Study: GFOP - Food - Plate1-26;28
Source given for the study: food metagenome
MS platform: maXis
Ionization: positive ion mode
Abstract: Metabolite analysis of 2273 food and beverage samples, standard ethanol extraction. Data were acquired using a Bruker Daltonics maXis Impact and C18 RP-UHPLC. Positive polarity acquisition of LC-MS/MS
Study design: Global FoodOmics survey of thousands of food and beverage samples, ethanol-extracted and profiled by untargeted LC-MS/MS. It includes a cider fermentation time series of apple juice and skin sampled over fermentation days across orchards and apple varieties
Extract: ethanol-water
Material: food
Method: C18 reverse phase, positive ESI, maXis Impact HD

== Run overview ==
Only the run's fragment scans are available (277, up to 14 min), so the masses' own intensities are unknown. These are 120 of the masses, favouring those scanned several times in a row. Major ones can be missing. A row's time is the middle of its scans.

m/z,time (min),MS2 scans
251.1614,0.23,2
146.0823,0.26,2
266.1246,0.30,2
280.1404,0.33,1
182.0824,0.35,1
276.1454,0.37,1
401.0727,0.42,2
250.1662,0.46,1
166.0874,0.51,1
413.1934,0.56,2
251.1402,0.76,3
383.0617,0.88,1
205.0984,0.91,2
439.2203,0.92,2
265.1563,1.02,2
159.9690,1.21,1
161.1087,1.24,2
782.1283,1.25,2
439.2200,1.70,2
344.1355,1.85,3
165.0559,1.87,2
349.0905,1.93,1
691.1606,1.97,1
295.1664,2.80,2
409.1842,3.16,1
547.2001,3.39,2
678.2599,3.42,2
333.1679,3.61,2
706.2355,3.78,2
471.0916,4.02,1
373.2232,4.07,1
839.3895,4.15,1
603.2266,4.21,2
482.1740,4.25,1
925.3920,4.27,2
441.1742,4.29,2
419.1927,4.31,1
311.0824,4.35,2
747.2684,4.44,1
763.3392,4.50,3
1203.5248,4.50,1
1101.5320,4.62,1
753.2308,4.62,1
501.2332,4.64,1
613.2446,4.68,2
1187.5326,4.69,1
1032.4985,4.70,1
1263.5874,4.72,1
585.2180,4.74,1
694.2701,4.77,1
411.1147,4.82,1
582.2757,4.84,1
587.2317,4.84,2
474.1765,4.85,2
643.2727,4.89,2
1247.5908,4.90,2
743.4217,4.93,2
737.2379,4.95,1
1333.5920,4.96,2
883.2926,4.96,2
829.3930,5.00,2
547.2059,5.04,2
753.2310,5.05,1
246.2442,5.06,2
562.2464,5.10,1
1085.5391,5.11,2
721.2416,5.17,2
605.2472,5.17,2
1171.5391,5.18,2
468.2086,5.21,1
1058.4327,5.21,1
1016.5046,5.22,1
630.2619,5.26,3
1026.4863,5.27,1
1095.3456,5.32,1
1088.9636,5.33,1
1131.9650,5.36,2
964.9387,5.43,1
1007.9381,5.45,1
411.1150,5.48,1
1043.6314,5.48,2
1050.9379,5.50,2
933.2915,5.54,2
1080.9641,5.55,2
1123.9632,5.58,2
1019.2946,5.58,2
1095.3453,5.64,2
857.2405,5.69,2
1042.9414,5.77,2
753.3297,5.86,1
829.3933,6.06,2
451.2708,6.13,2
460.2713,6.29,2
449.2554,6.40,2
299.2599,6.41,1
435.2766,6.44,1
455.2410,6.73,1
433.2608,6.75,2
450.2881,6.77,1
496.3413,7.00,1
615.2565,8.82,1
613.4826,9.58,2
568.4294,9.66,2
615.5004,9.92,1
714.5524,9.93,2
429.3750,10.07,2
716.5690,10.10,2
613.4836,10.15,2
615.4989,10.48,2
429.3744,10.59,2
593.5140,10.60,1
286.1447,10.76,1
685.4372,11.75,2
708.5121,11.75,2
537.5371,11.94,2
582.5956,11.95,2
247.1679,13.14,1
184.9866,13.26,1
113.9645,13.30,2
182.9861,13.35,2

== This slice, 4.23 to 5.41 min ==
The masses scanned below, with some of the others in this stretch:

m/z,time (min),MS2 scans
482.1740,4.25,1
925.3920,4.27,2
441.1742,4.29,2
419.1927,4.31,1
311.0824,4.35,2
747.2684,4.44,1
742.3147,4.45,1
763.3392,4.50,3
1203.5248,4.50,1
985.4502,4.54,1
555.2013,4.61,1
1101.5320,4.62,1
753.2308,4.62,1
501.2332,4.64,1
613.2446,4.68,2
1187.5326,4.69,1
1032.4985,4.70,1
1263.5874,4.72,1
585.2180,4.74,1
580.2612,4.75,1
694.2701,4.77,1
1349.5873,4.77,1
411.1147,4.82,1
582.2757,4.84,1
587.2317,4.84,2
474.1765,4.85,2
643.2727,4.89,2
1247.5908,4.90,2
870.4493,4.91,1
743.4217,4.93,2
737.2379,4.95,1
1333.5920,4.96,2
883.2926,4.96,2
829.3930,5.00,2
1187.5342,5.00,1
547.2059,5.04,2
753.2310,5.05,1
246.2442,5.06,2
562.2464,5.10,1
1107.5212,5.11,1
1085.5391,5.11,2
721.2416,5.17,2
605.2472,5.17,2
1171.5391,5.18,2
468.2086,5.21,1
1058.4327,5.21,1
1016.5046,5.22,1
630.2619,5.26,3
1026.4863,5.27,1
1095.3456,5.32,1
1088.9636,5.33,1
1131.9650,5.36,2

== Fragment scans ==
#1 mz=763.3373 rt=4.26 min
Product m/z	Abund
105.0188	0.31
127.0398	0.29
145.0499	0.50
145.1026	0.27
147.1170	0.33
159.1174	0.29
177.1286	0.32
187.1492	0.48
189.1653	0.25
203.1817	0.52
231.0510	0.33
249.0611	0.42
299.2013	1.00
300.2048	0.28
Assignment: Composition C35H55O18+; not identified further.
Peak assignments:
- 105.0188 C3H5O4+
- 127.0398 C6H7O3+
- 145.0499 C6H9O4+
- 145.1026 C11H13+
- 147.1170 C11H15+
- 159.1174 C12H15+
- 177.1286 C12H17O+
- 187.1492 C14H19+
- 189.1653 C14H21+
- 203.1817 C15H23+
- 231.0510 C9H11O7+
- 249.0611 C9H13O8+
- 299.2013 C20H27O2+

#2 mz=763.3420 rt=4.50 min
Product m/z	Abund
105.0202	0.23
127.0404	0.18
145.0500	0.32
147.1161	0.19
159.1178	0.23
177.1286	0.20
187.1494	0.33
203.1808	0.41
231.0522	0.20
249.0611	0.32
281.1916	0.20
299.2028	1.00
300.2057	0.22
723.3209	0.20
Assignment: Ion C35H55O18+, likely [M+H]+ of C35H54O18; structure open.
Peak assignments:
- 127.0404 C6H7O3+
- 145.0500 C6H9O4+
- 159.1178 C12H15+
- 177.1286 C12H17O+
- 187.1494 C14H19+
- 203.1808 C15H23+
- 231.0522 C9H11O7+
- 249.0611 C9H13O8+
- 281.1916 C20H25O+
- 299.2028 C20H27O2+

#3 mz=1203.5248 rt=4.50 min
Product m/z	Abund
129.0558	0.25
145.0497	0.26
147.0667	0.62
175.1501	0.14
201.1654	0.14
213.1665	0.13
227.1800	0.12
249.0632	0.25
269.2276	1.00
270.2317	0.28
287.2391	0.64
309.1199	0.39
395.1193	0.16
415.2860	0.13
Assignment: Not annotated.

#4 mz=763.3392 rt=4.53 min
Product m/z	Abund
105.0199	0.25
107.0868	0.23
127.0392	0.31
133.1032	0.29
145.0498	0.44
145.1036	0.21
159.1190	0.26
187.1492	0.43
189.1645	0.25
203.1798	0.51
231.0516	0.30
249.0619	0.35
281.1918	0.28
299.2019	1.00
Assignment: Ion C35H55O18+, likely [M+H]+ of C35H54O18; structure open.
Peak assignments:
- 105.0199 C3H5O4+
- 107.0868 C8H11+
- 127.0392 C6H7O3+
- 133.1032 C10H13+
- 145.0498 C6H9O4+
- 159.1190 C12H15+
- 187.1492 C14H19+
- 189.1645 C14H21+
- 203.1798 C15H23+
- 231.0516 C9H11O7+
- 249.0619 C9H13O8+
- 281.1918 C20H25O+
- 299.2019 C20H27O2+

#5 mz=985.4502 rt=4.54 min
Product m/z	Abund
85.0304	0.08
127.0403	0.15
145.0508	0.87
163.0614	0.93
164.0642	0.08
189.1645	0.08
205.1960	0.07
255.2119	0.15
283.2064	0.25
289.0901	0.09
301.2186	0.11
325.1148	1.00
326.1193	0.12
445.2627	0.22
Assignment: Ion C44H73O24+, likely [M+H]+ of C44H72O24; structure open.
Peak assignments:
- 127.0403 C6H7O3+
- 145.0508 C6H9O4+
- 163.0614 C6H11O5+
- 189.1645 C14H21+
- 205.1960 C15H25+
- 255.2119 C19H27+
- 283.2064 C20H27O+
- 301.2186 C20H29O2+
- 325.1148 C12H21O10+
- 445.2627 C26H37O6+
Possible structures for C44H72O24 [M+H]+ (probability):
- CC1(C(=O)OC2OC(CO)C(O)C(O)C2O)CCCC2(C)C3CCC4(OC5OC(CO)C(O)C(OC6OC(CO)C(O)C(O)C6O)C5OC5OC(CO)C(O)C(O)C5O)CC3(CCC12)CC4(C)O 23%
- CC1(C(=O)OC2OC(CO)C(O)C(O)C2OC2OC(CO)C(O)C(O)C2O)CCCC2(C)C3CCC4(OC5OC(CO)C(O)C(O)C5OC5OC(CO)C(O)C(O)C5O)CC3(CCC12)CC4(C)O (in silico) 3%
- other 74%

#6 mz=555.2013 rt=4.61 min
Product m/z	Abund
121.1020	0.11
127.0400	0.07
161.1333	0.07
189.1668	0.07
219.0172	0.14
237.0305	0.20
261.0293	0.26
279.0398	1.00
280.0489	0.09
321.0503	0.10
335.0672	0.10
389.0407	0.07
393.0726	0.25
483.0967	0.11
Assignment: Fragments with one fitting formula: 161.1333 C12H17+, 121.1020 C9H13+.

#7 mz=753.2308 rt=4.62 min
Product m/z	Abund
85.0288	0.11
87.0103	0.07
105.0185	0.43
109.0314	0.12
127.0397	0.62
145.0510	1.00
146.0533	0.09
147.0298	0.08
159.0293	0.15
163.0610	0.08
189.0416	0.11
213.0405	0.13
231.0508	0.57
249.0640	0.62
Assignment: Ion C27H45O24+, likely [M+H]+ of C27H44O24; structure open. Class: Organooxygen compounds.
Peak assignments:
- 85.0288 C4H5O2+
- 105.0185 C3H5O4+
- 127.0397 C6H7O3+
- 145.0510 C6H9O4+
- 147.0298 C5H7O5+
- 159.0293 C6H7O5+
- 163.0610 C6H11O5+
- 189.0416 C7H9O6+
- 213.0405 C9H9O6+
- 231.0508 C9H11O7+
- 249.0640 C9H13O8+

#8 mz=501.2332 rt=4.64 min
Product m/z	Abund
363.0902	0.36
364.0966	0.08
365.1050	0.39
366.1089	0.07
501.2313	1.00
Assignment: Ion C22H38NaO11+, likely [M+Na]+ of C22H38O11; structure open.

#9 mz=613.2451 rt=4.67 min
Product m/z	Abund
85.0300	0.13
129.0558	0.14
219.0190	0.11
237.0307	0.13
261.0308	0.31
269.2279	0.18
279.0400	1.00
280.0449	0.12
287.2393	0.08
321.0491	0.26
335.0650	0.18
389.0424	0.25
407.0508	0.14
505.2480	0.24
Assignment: Fragments with one fitting formula: 85.0300 C4H5O2+.

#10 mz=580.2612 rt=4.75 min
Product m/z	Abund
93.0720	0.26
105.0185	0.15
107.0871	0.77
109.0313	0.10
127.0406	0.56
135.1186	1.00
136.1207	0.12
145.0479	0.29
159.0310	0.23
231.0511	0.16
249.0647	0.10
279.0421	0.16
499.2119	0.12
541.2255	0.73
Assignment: Ion C25H42NO14+, likely [M+NH4]+ of C25H38O14; structure open. Another ion of the same compound would help confirm this.
Peak assignments:
- 105.0185 C3H5O4+
- 107.0871 C8H11+
- 127.0406 C6H7O3+
- 135.1186 C10H15+
- 159.0310 C6H7O5+
- 231.0511 C9H11O7+
- 249.0647 C12H11NO5+•
- 499.2119 C23H33NO11+•

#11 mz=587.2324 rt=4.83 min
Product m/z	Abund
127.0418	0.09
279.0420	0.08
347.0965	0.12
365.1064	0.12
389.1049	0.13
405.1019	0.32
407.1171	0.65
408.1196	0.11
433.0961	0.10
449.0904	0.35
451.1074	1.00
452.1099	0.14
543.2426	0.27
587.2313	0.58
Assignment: Ion C25H40NaO14+, likely [M+Na]+ of C25H40O14; structure open.
Peak assignments:
- 347.0965 C12H20NaO10+
- 365.1064 C12H22NaO11+
- 405.1019 C14H22NaO12+
- 407.1171 C14H24NaO12+
- 433.0961 C15H22NaO13+
- 451.1074 C15H24NaO14+
- 543.2426 C24H40NaO12+
- 587.2313 C25H40NaO14+ precursor

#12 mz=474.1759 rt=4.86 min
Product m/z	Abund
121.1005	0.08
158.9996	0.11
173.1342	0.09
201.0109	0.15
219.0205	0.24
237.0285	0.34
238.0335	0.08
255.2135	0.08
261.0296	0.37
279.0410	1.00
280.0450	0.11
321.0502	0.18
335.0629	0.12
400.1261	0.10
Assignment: Fragments with one fitting formula: 173.1342 C13H17+.

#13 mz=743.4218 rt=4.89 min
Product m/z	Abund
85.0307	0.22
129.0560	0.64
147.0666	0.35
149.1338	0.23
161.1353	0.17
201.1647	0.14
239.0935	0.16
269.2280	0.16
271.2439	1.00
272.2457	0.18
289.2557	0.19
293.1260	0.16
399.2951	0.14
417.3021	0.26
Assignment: Ion C38H63O14+, likely [M+H]+ of C38H62O14; structure open.
Peak assignments:
- 129.0560 C6H9O3+
- 147.0666 C6H11O4+
- 149.1338 C11H17+
- 201.1647 C15H21+
- 239.0935 C12H15O5+
- 269.2280 C20H29+
- 271.2439 C20H31+
- 289.2557 C20H33O+
- 293.1260 C12H21O8+
- 417.3021 C26H41O4+

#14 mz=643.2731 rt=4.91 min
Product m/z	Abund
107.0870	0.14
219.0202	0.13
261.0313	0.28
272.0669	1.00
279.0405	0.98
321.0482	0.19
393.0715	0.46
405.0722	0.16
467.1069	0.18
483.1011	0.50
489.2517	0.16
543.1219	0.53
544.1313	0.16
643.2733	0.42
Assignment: Fragments with one fitting formula: 107.0870 C8H11+.

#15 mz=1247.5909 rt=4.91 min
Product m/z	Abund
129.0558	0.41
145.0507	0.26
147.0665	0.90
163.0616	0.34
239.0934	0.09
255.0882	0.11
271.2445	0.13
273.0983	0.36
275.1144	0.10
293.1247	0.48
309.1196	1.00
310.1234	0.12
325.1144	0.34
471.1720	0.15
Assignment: [M+H]+ of C56H94O30; a weak lead is C=CC(C)(CCC=C(C)CCC=C(C)CCC=C(C)COC1OC(COC2OC(C)C(O)C(O)C2O)C(OC2OC(C)C(OC3OC(CO)C(O)C(O)C3O)C(O)C2O)C(O)C1O)OC1OC(CO)C(O)C(O)C1OC1OC(CO)C(O)C(O)C1O or something close to it.
Peak assignments:
- 129.0558 C6H9O3+
- 145.0507 C6H9O4+
- 147.0665 C6H11O4+
- 163.0616 C6H11O5+
- 239.0934 C12H15O5+
- 255.0882 C12H15O6+
- 271.2445 C20H31+
- 273.0983 C12H17O7+
- 275.1144 C12H19O7+
- 293.1247 C12H21O8+
- 309.1196 C12H21O9+
- 325.1144 C12H21O10+
- 471.1720 C18H31O14+

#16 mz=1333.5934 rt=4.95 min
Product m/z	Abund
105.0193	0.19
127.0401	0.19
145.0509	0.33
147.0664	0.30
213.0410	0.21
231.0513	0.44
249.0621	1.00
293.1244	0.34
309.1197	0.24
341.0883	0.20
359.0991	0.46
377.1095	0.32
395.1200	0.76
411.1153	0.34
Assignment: Ion formula probably C61H98KO29+. Another ion of the same compound would help confirm this.
Peak assignments:
- 105.0193 C3H5O4+
- 127.0401 C6H7O3+
- 145.0509 C6H9O4+
- 147.0664 C6H11O4+
- 213.0410 C9H9O6+
- 231.0513 C9H11O7+
- 249.0621 C9H13O8+
- 293.1244 C12H21O8+
- 309.1197 C12H21O9+
- 359.0991 C15H19O10+
- 377.1095 C15H21O11+

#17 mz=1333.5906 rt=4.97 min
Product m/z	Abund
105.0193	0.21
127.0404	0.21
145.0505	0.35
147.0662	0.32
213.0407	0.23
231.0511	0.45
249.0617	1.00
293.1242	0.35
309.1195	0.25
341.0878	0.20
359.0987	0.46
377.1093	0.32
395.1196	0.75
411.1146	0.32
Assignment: Fragments with one fitting formula: 127.0404 C6H7O3+, 105.0193 C3H5O4+.

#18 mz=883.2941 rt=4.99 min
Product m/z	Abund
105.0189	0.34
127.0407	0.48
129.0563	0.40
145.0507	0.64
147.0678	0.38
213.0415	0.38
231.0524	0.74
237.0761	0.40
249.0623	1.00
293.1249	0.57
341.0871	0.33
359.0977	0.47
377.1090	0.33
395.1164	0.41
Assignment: Ion C33H55O27+, likely [M+H]+ of C33H54O27; structure open.
Peak assignments:
- 105.0189 C3H5O4+
- 127.0407 C6H7O3+
- 129.0563 C6H9O3+
- 145.0507 C6H9O4+
- 213.0415 C9H9O6+
- 231.0524 C9H11O7+
- 237.0761 C12H13O5+
- 249.0623 C9H13O8+
- 293.1249 C12H21O8+
- 341.0871 C15H17O9+
- 359.0977 C15H19O10+
- 377.1090 C15H21O11+
- 395.1164 C22H19O7+

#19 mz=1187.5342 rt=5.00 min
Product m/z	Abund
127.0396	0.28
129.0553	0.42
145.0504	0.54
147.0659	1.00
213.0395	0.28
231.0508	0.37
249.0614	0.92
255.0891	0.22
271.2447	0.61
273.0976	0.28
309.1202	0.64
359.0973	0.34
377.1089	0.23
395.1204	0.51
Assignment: Unassigned.

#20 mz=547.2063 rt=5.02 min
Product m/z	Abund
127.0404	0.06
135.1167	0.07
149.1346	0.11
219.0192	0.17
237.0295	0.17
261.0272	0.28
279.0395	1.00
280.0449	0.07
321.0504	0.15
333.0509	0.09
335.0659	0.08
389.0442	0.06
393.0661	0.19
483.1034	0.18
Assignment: Fragments with one fitting formula: 149.1346 C11H17+, 127.0404 C6H7O3+.

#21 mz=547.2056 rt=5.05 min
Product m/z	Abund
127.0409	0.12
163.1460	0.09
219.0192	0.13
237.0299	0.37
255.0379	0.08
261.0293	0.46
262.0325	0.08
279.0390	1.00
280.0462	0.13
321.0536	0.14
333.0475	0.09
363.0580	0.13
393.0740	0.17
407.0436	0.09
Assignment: Fragments with one fitting formula: 127.0409 C6H7O3+.

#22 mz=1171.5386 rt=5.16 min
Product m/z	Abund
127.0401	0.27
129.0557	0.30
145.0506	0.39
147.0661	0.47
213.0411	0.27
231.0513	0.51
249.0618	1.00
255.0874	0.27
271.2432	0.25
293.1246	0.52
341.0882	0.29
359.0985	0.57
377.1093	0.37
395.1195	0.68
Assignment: Composition C53H87O28+; not identified further.
Peak assignments:
- 127.0401 C6H7O3+
- 129.0557 C6H9O3+
- 145.0506 C6H9O4+
- 147.0661 C6H11O4+
- 213.0411 C9H9O6+
- 231.0513 C9H11O7+
- 249.0618 C9H13O8+
- 255.0874 C12H15O6+
- 271.2432 C20H31+
- 293.1246 C12H21O8+
- 341.0882 C15H17O9+
- 359.0985 C15H19O10+
- 377.1093 C15H21O11+
- 395.1195 C15H23O12+

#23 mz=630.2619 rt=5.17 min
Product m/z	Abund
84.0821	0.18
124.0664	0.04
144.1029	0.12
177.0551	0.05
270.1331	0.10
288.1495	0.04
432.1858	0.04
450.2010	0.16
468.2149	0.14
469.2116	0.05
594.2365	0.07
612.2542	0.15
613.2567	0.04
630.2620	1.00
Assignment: Precursor loses H2O to 612.2542, C6H12O6 to 450.2010. Fragments with one fitting formula: 84.0821 C5H10N+.

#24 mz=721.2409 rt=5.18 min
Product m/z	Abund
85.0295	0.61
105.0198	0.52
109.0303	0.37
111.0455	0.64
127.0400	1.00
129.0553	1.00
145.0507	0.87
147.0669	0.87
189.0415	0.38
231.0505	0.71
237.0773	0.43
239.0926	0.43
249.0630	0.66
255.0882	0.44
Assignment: Ion C27H45O22+, likely [M+H]+ of C27H44O22; structure open. Class: Organooxygen compounds.
Peak assignments:
- 85.0295 C4H5O2+
- 105.0198 C3H5O4+
- 109.0303 C6H5O2+
- 111.0455 C6H7O2+
- 127.0400 C6H7O3+
- 129.0553 C6H9O3+
- 145.0507 C6H9O4+
- 147.0669 C6H11O4+
- 189.0415 C7H9O6+
- 231.0505 C9H11O7+
- 237.0773 C12H13O5+
- 239.0926 C12H15O5+
- 249.0630 C9H13O8+
- 255.0882 C12H15O6+

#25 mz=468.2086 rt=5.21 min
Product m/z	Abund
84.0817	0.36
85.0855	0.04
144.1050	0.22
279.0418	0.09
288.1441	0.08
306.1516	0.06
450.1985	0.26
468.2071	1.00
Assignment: Precursor loses H2O to 450.1985, C6H12O6 to 288.1441. Fragments with one fitting formula: 84.0817 C5H10N+.

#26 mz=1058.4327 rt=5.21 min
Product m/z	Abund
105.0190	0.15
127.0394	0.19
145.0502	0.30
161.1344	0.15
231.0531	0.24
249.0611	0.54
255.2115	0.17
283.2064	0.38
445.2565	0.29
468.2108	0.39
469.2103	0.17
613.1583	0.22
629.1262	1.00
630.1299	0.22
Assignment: Fragments with one fitting formula: 161.1344 C12H17+, 105.0190 C3H5O4+.

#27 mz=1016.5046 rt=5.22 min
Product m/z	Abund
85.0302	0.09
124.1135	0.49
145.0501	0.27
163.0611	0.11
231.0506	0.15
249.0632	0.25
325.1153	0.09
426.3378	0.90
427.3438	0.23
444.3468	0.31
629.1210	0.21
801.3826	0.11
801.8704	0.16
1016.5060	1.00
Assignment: Fragments with one fitting formula: 124.1135 C8H14N+.

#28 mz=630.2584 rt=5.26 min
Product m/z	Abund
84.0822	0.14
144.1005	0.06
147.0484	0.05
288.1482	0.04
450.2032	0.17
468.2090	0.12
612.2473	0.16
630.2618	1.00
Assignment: Precursor loses H2O to 612.2473, C6H10O5 to 468.2090. Fragments with one fitting formula: 84.0822 C5H10N+.

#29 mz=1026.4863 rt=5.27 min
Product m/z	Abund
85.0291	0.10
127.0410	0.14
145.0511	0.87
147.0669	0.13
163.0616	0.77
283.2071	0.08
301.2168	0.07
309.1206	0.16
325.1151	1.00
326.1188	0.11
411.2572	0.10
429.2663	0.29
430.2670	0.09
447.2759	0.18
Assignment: Fragments with one fitting formula: 85.0291 C4H5O2+.

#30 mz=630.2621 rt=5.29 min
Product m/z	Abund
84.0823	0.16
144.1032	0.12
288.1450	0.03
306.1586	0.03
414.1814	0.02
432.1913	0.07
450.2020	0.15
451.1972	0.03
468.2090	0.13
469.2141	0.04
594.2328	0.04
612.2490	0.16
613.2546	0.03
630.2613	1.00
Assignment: Precursor loses C6H10O5 to 468.2090, C6H12O6 to 450.2020, C12H20O10 to 306.1586. Fragments with one fitting formula: 84.0823 C5H10N+.

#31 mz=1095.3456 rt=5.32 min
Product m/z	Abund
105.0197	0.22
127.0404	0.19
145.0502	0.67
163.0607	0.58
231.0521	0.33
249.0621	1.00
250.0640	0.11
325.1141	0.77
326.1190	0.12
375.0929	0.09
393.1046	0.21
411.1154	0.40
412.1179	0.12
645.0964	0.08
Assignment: Fragments with one fitting formula: 127.0404 C6H7O3+, 105.0197 C3H5O4+.

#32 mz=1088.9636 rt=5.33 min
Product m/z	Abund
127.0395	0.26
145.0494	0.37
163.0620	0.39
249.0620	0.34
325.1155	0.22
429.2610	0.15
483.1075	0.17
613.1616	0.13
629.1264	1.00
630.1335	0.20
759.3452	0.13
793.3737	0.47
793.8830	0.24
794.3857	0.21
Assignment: No confident match or formula.

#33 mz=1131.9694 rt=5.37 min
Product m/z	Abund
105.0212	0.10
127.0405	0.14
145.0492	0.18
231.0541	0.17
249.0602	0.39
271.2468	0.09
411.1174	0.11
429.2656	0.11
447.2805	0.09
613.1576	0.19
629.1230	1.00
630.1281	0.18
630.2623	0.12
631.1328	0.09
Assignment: Fragments with one fitting formula: 127.0405 C6H7O3+.

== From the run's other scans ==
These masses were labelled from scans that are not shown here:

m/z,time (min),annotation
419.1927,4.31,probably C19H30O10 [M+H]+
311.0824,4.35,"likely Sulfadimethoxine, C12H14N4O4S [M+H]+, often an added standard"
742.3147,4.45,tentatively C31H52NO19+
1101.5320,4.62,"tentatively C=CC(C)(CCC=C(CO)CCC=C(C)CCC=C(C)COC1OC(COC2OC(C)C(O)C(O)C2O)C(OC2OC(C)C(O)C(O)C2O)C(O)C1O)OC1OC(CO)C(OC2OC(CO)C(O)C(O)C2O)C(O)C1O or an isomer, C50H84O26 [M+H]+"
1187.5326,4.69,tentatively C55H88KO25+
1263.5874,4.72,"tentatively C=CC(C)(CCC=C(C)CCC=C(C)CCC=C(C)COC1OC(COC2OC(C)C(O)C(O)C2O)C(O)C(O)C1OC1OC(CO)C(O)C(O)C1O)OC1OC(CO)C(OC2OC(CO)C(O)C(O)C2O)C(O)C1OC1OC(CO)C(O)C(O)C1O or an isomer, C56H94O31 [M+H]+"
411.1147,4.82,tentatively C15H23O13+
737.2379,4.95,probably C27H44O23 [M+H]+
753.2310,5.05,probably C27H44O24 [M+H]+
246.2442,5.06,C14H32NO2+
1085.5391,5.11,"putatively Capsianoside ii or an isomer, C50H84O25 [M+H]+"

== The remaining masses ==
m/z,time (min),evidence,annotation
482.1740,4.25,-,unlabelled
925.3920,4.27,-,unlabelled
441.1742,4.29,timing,probably [M+Na]+ of the molecule that gives 419.1927 (C19H30O10)
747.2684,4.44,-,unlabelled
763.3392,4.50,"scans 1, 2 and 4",probably C35H54O18 [M+H]+
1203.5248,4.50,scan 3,unlabelled
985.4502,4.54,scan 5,probably C44H72O24 [M+H]+
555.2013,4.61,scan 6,unlabelled
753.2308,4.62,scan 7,probably C27H44O24 [M+H]+
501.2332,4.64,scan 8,probably C22H38O11 [M+Na]+
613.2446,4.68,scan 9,unlabelled
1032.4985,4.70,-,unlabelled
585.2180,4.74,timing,probably [M+Na]+ of the molecule that gives 580.2612 (C25H38O14)
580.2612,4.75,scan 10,probably C25H38O14 [M+NH4]+
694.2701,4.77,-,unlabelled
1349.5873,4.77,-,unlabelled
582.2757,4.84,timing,probably [M+NH4]+ of the molecule that gives 587.2317 (C25H40O14)
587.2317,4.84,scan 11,probably C25H40O14 [M+Na]+
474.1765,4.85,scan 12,unlabelled
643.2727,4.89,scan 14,unlabelled
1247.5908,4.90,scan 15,"tentatively C=CC(C)(CCC=C(C)CCC=C(C)CCC=C(C)COC1OC(COC2OC(C)C(O)C(O)C2O)C(OC2OC(C)C(OC3OC(CO)C(O)C(O)C3O)C(O)C2O)C(O)C1O)OC1OC(CO)C(O)C(O)C1OC1OC(CO)C(O)C(O)C1O or an isomer, C56H94O30 [M+H]+"
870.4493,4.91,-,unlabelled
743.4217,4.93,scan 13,probably C38H62O14 [M+H]+
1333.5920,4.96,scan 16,tentatively C61H98KO29+
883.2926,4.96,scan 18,probably C33H54O27 [M+H]+
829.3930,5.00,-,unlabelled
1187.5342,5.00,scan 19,unlabelled
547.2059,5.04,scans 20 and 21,unlabelled
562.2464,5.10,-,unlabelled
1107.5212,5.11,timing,probably [M+Na]+ of the molecule that gives 1085.5391 (putatively Capsianoside ii or an isomer)
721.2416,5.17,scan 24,probably C27H44O22 [M+H]+
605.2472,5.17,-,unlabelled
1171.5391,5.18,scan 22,C53H87O28+
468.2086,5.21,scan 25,unlabelled
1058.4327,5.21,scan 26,unlabelled
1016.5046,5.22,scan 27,unlabelled
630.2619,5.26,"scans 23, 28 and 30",unlabelled
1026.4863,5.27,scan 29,unlabelled
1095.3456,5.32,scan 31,unlabelled
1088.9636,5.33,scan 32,unlabelled
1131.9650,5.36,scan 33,unlabelled

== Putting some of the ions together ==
- At 4.31 min, 2 masses probably come from one molecule, C19H30O10: 419.1927 [M+H]+ and 441.1742 [M+Na]+.
- At 4.75 min, 2 masses probably come from one molecule, C25H38O14: 580.2612 [M+NH4]+ and 585.2180 [M+Na]+.
- At 4.84 min, 2 masses probably come from one molecule, C25H40O14: 587.2317 [M+Na]+ and 582.2757 [M+NH4]+.
- At 5.11 min, 2 masses probably come from one molecule, putatively Capsianoside ii or an isomer (C50H84O25): 1085.5391 [M+H]+ and 1107.5212 [M+Na]+.